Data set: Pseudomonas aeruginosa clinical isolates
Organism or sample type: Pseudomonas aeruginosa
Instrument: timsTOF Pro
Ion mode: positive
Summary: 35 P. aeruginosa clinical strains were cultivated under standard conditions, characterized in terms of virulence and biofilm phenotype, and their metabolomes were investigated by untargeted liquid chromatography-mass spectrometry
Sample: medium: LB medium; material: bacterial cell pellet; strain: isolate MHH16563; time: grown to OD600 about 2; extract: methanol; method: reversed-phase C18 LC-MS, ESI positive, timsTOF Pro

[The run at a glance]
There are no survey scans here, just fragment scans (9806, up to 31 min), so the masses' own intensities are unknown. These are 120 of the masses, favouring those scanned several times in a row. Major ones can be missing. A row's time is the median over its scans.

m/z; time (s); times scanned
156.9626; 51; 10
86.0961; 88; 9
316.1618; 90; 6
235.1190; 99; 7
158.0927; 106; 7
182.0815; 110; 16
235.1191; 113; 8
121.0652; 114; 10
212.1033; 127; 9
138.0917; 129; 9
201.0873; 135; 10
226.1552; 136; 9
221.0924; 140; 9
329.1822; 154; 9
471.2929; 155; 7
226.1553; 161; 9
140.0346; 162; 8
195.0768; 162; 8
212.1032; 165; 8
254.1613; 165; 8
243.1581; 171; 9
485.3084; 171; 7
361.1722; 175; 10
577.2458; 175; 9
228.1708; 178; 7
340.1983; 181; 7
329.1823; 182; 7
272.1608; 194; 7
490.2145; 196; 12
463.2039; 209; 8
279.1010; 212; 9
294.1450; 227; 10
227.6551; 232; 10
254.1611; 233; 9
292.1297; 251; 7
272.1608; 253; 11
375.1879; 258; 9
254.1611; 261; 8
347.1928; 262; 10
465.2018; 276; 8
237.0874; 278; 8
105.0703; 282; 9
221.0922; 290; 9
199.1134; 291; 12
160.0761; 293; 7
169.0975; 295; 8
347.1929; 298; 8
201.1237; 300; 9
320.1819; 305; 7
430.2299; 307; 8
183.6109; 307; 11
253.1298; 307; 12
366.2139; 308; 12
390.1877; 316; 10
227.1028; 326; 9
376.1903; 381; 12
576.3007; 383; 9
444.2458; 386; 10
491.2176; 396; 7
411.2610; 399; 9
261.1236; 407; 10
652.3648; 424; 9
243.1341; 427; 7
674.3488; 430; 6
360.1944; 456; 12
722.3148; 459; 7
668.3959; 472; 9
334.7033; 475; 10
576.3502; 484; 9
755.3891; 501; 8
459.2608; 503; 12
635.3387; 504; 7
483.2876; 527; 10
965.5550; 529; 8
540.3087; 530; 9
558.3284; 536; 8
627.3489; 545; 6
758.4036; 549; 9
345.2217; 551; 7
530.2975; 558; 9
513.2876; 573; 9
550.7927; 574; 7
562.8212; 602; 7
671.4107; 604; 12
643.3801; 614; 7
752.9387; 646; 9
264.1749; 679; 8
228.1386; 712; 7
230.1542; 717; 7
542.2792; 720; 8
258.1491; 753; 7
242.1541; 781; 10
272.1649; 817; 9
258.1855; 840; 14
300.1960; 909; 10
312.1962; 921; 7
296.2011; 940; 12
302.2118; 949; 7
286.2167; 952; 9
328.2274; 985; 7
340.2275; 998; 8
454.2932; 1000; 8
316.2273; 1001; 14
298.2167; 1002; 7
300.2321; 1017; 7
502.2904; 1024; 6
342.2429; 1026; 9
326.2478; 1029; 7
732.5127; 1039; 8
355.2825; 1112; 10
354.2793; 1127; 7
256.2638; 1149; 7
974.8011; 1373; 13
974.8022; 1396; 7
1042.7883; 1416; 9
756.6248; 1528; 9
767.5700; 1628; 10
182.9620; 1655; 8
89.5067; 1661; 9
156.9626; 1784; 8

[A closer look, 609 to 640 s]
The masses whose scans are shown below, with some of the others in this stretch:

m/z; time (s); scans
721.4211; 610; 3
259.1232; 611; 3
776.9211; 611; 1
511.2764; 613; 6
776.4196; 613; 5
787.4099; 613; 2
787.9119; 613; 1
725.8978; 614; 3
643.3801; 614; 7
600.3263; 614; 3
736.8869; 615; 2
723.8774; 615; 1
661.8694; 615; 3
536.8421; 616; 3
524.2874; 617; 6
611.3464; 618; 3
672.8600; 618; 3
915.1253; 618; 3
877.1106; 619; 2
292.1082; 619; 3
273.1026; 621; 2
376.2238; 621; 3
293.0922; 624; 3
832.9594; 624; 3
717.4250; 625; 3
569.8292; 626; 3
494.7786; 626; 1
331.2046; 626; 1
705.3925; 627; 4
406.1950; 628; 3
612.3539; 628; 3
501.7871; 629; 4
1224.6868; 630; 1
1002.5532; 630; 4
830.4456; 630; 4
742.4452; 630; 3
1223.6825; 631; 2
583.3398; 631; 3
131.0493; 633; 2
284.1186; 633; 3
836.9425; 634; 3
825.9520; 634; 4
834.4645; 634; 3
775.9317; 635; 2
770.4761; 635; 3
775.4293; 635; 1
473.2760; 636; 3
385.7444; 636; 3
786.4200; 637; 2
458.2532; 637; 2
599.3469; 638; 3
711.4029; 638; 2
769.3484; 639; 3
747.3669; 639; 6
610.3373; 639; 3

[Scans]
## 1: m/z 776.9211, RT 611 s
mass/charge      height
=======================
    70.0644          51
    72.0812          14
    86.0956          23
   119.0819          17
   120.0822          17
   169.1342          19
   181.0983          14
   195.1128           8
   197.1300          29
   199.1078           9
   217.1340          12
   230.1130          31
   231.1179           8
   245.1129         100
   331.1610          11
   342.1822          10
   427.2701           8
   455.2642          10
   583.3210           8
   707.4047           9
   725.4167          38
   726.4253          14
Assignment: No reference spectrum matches. Formula: undetermined. Fragments with one fitting formula: 169.1342 C9H17N2O+, 119.0819 C4H11N2O2+, 72.0812 C4H10N+.

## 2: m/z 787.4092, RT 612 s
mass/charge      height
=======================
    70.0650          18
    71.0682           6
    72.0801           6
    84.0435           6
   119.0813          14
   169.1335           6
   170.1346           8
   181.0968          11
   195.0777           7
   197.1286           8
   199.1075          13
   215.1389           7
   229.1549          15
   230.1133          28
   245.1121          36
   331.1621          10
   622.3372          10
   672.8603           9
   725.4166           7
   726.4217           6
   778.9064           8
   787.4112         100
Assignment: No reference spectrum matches. Formula: undetermined. Fragments with one fitting formula: 119.0813 C4H11N2O2+, 70.0650 C4H8N+.

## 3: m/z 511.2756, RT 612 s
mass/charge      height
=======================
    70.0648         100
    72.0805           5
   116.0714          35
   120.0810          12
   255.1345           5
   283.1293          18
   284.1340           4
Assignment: C24H39N4O8+; most likely C24H38N4O8 as [M+H]+. No structure assigned. This scan alone may not settle the call.
Fragment ions:
  70.0648 = C4H8N+
  72.0805 = C4H10N+
  116.0714 = C5H10NO2+
  120.0810 = C8H10N+
  255.1345 = C12H19N2O4+
  283.1293 = C13H19N2O5+

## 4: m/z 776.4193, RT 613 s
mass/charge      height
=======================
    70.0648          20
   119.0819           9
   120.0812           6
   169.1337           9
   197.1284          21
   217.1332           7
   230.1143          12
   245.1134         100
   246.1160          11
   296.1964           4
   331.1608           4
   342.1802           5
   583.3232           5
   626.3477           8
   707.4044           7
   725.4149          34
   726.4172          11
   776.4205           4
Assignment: Ion formula probably C37H58N7O11+.
Fragment ions:
  70.0648 = C4H8N+
  119.0819 = C4H11N2O2+
  120.0812 = C8H10N+
  169.1337 = C9H17N2O+
  197.1284 = C10H17N2O2+
  217.1332 = C13H17N2O+
  245.1134 = C10H17N2O5+
  626.3477 = C35H44N7O4+
  776.4205 = C37H58N7O11+ (precursor)

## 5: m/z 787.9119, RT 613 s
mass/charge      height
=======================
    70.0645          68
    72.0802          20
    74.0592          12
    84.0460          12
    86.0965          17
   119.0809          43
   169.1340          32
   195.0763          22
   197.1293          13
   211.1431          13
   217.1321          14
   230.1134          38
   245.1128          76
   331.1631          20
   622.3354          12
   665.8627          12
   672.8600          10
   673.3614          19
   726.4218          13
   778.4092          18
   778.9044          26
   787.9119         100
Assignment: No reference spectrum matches. Formula: undetermined. Fragments with one fitting formula: 169.1340 C9H17N2O+, 86.0965 C5H12N+.

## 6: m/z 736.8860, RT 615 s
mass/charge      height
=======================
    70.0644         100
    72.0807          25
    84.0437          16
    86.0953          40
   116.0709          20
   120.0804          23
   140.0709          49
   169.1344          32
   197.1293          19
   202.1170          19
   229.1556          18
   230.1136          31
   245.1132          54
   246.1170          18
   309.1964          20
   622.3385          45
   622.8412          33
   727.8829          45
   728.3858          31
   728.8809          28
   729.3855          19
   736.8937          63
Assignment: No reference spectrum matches. Formula: undetermined. Fragments with one fitting formula: 169.1344 C9H17N2O+, 140.0709 C7H10NO2+, 120.0804 C8H10N+, 116.0709 C5H10NO2+, 72.0807 C4H10N+.

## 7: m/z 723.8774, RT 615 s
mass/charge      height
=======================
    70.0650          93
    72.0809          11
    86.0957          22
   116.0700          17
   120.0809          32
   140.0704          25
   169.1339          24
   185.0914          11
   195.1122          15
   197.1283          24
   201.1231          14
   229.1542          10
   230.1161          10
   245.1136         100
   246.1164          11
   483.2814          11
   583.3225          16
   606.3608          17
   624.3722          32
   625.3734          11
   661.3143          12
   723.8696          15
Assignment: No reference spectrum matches. Formula: undetermined. Fragments with one fitting formula: 169.1339 C9H17N2O+, 120.0809 C8H10N+, 72.0809 C4H10N+, 70.0650 C4H8N+.

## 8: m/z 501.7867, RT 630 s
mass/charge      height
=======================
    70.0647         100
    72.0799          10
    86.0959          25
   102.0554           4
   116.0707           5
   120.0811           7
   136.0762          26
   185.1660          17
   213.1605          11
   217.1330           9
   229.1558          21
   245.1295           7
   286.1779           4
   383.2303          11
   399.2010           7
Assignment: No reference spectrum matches. Formula: undetermined. Fragments with one fitting formula: 136.0762 C8H10NO+, 120.0811 C8H10N+, 70.0647 C4H8N+.

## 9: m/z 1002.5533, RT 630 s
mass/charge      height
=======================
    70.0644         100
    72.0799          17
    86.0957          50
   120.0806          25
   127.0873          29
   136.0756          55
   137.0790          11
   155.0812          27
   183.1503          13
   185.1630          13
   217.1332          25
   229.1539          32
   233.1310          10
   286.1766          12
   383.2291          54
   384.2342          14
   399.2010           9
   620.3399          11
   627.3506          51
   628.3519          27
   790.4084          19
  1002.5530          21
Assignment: Ion formula probably C49H72N13O10+.
Fragment ions:
  70.0644 = C4H8N+
  72.0799 = C4H10N+
  86.0957 = C5H12N+
  120.0806 = C8H10N+
  127.0873 = C6H11N2O+
  136.0756 = C8H10NO+
  155.0812 = C7H11N2O2+
  183.1503 = C10H19N2O+
  217.1332 = C13H17N2O+
  286.1766 = C13H24N3O4+
  1002.5530 = C49H72N13O10+ (precursor)

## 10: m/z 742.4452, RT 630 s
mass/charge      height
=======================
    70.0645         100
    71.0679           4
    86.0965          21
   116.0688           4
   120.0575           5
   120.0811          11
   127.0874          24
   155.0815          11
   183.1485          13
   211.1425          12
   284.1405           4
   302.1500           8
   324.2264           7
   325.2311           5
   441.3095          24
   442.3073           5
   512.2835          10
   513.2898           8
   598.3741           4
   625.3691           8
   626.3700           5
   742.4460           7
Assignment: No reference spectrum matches. Formula: undetermined. Fragments with one fitting formula: 155.0815 C7H11N2O2+, 127.0874 C6H11N2O+, 120.0811 C8H10N+, 86.0965 C5H12N+.

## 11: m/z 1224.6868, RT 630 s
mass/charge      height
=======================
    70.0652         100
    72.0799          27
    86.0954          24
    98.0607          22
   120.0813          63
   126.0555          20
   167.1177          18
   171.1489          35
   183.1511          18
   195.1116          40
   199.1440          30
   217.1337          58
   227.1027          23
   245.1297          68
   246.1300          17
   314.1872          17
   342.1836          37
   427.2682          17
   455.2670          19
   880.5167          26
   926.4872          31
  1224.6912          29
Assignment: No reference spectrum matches. Formula: undetermined. Fragments with one fitting formula: 126.0555 C6H8NO2+, 120.0813 C8H10N+, 98.0607 C5H8NO+, 70.0652 C4H8N+.

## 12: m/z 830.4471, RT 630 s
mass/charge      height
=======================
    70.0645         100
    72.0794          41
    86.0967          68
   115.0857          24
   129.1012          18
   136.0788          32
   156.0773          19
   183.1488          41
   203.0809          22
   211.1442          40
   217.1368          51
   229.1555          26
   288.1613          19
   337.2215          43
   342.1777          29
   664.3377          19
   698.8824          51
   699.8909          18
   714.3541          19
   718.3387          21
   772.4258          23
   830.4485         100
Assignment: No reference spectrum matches. Formula: undetermined. Fragments with one fitting formula: 156.0773 C6H10N3O2+, 86.0967 C5H12N+.

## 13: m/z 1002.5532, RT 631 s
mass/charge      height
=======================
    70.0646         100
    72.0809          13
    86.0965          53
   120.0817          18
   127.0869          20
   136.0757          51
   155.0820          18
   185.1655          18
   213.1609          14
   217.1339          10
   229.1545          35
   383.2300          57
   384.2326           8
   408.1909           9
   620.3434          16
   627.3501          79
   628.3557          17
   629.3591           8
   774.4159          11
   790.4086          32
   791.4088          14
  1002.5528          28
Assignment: Ion formula probably C49H72N13O10+.
Fragment ions:
  70.0646 = C4H8N+
  72.0809 = C4H10N+
  86.0965 = C5H12N+
  120.0817 = C8H10N+
  127.0869 = C6H11N2O+
  136.0757 = C8H10NO+
  155.0820 = C7H11N2O2+
  185.1655 = C10H21N2O+
  213.1609 = C11H21N2O2+
  217.1339 = C13H17N2O+
  229.1545 = C11H21N2O3+
  791.4088 = C40H55N8O9+
  1002.5528 = C49H72N13O10+ (precursor)

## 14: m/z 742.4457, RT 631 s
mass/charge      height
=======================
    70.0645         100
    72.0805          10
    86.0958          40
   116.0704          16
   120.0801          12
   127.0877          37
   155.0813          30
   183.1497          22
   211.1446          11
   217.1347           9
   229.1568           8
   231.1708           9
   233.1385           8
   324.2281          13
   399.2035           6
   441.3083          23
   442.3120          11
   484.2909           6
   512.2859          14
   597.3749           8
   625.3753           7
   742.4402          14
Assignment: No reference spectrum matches. Formula: undetermined. Fragments with one fitting formula: 116.0704 C5H10NO2+, 72.0805 C4H10N+.

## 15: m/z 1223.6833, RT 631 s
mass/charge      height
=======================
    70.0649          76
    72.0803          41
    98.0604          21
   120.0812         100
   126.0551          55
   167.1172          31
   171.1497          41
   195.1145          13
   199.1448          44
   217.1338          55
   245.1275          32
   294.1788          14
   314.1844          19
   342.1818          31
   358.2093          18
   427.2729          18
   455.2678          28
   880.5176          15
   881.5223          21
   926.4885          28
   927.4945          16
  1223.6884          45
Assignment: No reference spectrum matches. Formula: undetermined. Fragments with one fitting formula: 171.1497 C9H19N2O+, 126.0551 C6H8NO2+, 120.0812 C8H10N+, 98.0604 C5H8NO+, 72.0803 C4H10N+, 70.0649 C4H8N+.

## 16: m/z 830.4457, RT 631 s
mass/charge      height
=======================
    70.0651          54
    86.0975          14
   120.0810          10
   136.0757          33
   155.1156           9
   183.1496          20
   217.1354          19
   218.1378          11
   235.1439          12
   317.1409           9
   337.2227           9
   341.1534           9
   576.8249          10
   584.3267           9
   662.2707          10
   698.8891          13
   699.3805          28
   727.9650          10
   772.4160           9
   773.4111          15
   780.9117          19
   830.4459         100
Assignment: Ion formula probably C44H60N7O9+.
Fragment ions:
  70.0651 = C4H8N+
  86.0975 = C5H12N+
  120.0810 = C8H10N+
  136.0757 = C8H10NO+
  183.1496 = C10H19N2O+
  235.1439 = C13H19N2O2+
  341.1534 = C24H21O2+
  584.3267 = C36H44N2O5+•
  662.2707 = C33H38N6O9+•
  773.4111 = C43H57N4O9+ loss of CH3N3
  830.4459 = C44H60N7O9+ (precursor)

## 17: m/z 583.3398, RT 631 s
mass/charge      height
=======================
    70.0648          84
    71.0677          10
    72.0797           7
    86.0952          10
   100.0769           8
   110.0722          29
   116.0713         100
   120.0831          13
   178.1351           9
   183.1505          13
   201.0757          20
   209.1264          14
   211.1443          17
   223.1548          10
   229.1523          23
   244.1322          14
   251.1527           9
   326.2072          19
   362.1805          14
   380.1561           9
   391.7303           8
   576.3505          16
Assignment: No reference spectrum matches. Formula: undetermined. Fragments with one fitting formula: 116.0713 C5H10NO2+, 70.0648 C4H8N+.

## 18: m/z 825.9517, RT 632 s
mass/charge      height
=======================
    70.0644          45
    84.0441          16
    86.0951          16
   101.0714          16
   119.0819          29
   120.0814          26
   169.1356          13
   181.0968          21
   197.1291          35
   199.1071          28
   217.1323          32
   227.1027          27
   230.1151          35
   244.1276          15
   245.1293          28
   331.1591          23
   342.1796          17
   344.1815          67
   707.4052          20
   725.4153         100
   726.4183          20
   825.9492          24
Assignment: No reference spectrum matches. Formula: undetermined. Fragments with one fitting formula: 120.0814 C8H10N+, 119.0819 C4H11N2O2+, 101.0714 C4H9N2O+, 84.0441 C4H6NO+.

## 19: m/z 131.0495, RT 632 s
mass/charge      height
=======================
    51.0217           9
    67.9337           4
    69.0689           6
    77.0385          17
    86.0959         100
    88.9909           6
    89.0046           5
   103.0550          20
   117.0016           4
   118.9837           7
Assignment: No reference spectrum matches. Formula: undetermined. Neutral losses: CO to 103.0550. Fragments with one fitting formula: 103.0550 C8H7+, 77.0385 C6H5+.

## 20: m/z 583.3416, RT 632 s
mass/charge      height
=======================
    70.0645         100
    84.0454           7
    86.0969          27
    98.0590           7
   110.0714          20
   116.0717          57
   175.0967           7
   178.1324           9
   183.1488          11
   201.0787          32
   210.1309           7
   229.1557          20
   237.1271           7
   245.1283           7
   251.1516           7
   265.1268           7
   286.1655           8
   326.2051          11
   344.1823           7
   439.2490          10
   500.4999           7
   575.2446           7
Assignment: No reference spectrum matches. Formula: undetermined. Fragments with one fitting formula: 110.0714 C5H8N3+, 86.0969 C5H12N+.

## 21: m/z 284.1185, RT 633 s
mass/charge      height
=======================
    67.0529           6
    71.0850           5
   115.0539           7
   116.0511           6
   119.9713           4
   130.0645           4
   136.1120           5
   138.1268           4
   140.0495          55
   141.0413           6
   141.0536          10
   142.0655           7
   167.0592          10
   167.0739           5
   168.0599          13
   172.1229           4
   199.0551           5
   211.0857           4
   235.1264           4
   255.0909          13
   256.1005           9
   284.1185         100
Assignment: C19H14N3+; most likely C19H13N3 as [M+H]+. No structure assigned.
Fragment ions:
  115.0539 = C9H7+
  130.0645 = C9H8N+
  140.0495 = C10H6N+
  142.0655 = C10H8N+
  256.1005 = C18H12N2+•
  284.1185 = C19H14N3+ (precursor)
Ranked candidates for C19H13N3 [M+H]+:
  Eudistomin U, c1ccc2c(-c3nccc4c3[nH]c3ccccc34)c[nH]c2c1 0.29
  Marinoquinoline E, c1ccc2c(c1)nc(-c1c[nH]c3ccccc13)c1[nH]ccc12 0.11
  1-(2H-indol-3-yl)-9H-pyrido[3,4-b]indole, c1ccc2c(c1)=NCC=2c1nccc2c1[nH]c1ccccc12 0.09
  none of these 0.51

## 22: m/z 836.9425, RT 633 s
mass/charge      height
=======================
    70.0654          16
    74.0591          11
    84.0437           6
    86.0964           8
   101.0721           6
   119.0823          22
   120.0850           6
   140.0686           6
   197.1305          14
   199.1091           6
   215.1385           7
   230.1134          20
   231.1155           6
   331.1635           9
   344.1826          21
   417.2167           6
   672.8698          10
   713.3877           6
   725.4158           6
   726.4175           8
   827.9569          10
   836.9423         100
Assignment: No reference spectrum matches. Formula: undetermined. Fragments with one fitting formula: 119.0823 C4H11N2O2+, 86.0964 C5H12N+, 70.0654 C4H8N+.

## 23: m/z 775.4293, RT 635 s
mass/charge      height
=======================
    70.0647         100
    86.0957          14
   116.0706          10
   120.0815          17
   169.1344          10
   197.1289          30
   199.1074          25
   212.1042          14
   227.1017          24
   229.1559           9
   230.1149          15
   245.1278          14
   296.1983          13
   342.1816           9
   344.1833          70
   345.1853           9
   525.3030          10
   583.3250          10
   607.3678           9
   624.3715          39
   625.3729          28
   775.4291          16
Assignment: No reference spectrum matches. Formula: undetermined. Fragments with one fitting formula: 169.1344 C9H17N2O+, 120.0815 C8H10N+, 116.0706 C5H10NO2+, 70.0647 C4H8N+.

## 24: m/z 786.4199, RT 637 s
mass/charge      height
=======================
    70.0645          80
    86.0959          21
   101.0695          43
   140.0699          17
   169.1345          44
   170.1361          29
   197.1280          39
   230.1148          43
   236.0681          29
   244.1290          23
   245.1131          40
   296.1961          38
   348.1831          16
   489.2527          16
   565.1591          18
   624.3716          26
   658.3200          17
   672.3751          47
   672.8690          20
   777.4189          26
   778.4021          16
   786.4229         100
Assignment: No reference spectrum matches. Formula: undetermined. Fragments with one fitting formula: 169.1345 C9H17N2O+, 86.0959 C5H12N+.

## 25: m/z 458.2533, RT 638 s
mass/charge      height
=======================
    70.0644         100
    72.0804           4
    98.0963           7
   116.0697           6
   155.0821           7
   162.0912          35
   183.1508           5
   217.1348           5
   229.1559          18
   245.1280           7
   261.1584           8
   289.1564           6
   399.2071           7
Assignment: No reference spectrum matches. Formula: undetermined. Fragments with one fitting formula: 155.0821 C7H11N2O2+, 98.0963 C6H12N+.

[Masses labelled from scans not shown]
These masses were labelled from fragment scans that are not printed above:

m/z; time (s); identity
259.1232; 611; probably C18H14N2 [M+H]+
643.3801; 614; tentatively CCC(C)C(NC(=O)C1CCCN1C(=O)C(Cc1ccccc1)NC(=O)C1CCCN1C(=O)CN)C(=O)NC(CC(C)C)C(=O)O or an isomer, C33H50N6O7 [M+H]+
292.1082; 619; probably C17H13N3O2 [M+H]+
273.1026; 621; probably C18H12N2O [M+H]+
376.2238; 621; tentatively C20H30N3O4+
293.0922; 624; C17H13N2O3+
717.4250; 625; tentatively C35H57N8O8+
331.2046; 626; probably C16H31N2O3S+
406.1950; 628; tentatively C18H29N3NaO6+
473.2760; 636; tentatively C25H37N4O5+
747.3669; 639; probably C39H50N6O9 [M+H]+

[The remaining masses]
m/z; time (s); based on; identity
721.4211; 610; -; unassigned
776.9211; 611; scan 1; unassigned
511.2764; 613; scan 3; probably C24H38N4O8 [M+H]+
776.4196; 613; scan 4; tentatively C37H58N7O11+
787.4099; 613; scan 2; unassigned
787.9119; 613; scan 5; unassigned
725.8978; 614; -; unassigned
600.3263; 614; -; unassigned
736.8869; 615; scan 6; unassigned
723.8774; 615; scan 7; unassigned
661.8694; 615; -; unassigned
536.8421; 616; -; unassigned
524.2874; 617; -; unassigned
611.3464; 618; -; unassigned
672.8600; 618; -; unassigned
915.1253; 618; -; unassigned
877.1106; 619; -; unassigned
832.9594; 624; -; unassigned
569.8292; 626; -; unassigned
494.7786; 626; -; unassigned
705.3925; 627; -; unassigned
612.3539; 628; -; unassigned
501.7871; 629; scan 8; unassigned
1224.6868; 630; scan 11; unassigned
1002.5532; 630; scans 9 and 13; tentatively C49H72N13O10+
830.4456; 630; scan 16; tentatively C44H60N7O9+
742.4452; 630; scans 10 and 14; unassigned
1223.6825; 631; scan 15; unassigned
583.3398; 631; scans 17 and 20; unassigned
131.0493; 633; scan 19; unassigned
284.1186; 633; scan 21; probably C19H13N3 [M+H]+
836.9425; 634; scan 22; unassigned
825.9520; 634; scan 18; unassigned
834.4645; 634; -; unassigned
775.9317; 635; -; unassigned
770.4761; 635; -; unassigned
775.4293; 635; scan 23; unassigned
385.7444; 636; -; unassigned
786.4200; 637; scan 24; unassigned
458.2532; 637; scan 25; unassigned
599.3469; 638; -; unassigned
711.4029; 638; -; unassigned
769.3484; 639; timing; probably [M+Na]+ of the molecule that gives 747.3669 (C39H50N6O9)
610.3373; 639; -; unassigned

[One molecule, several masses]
- At 639 s, 2 masses probably come from one molecule, C39H50N6O9: 747.3669 [M+H]+ and 769.3484 [M+Na]+.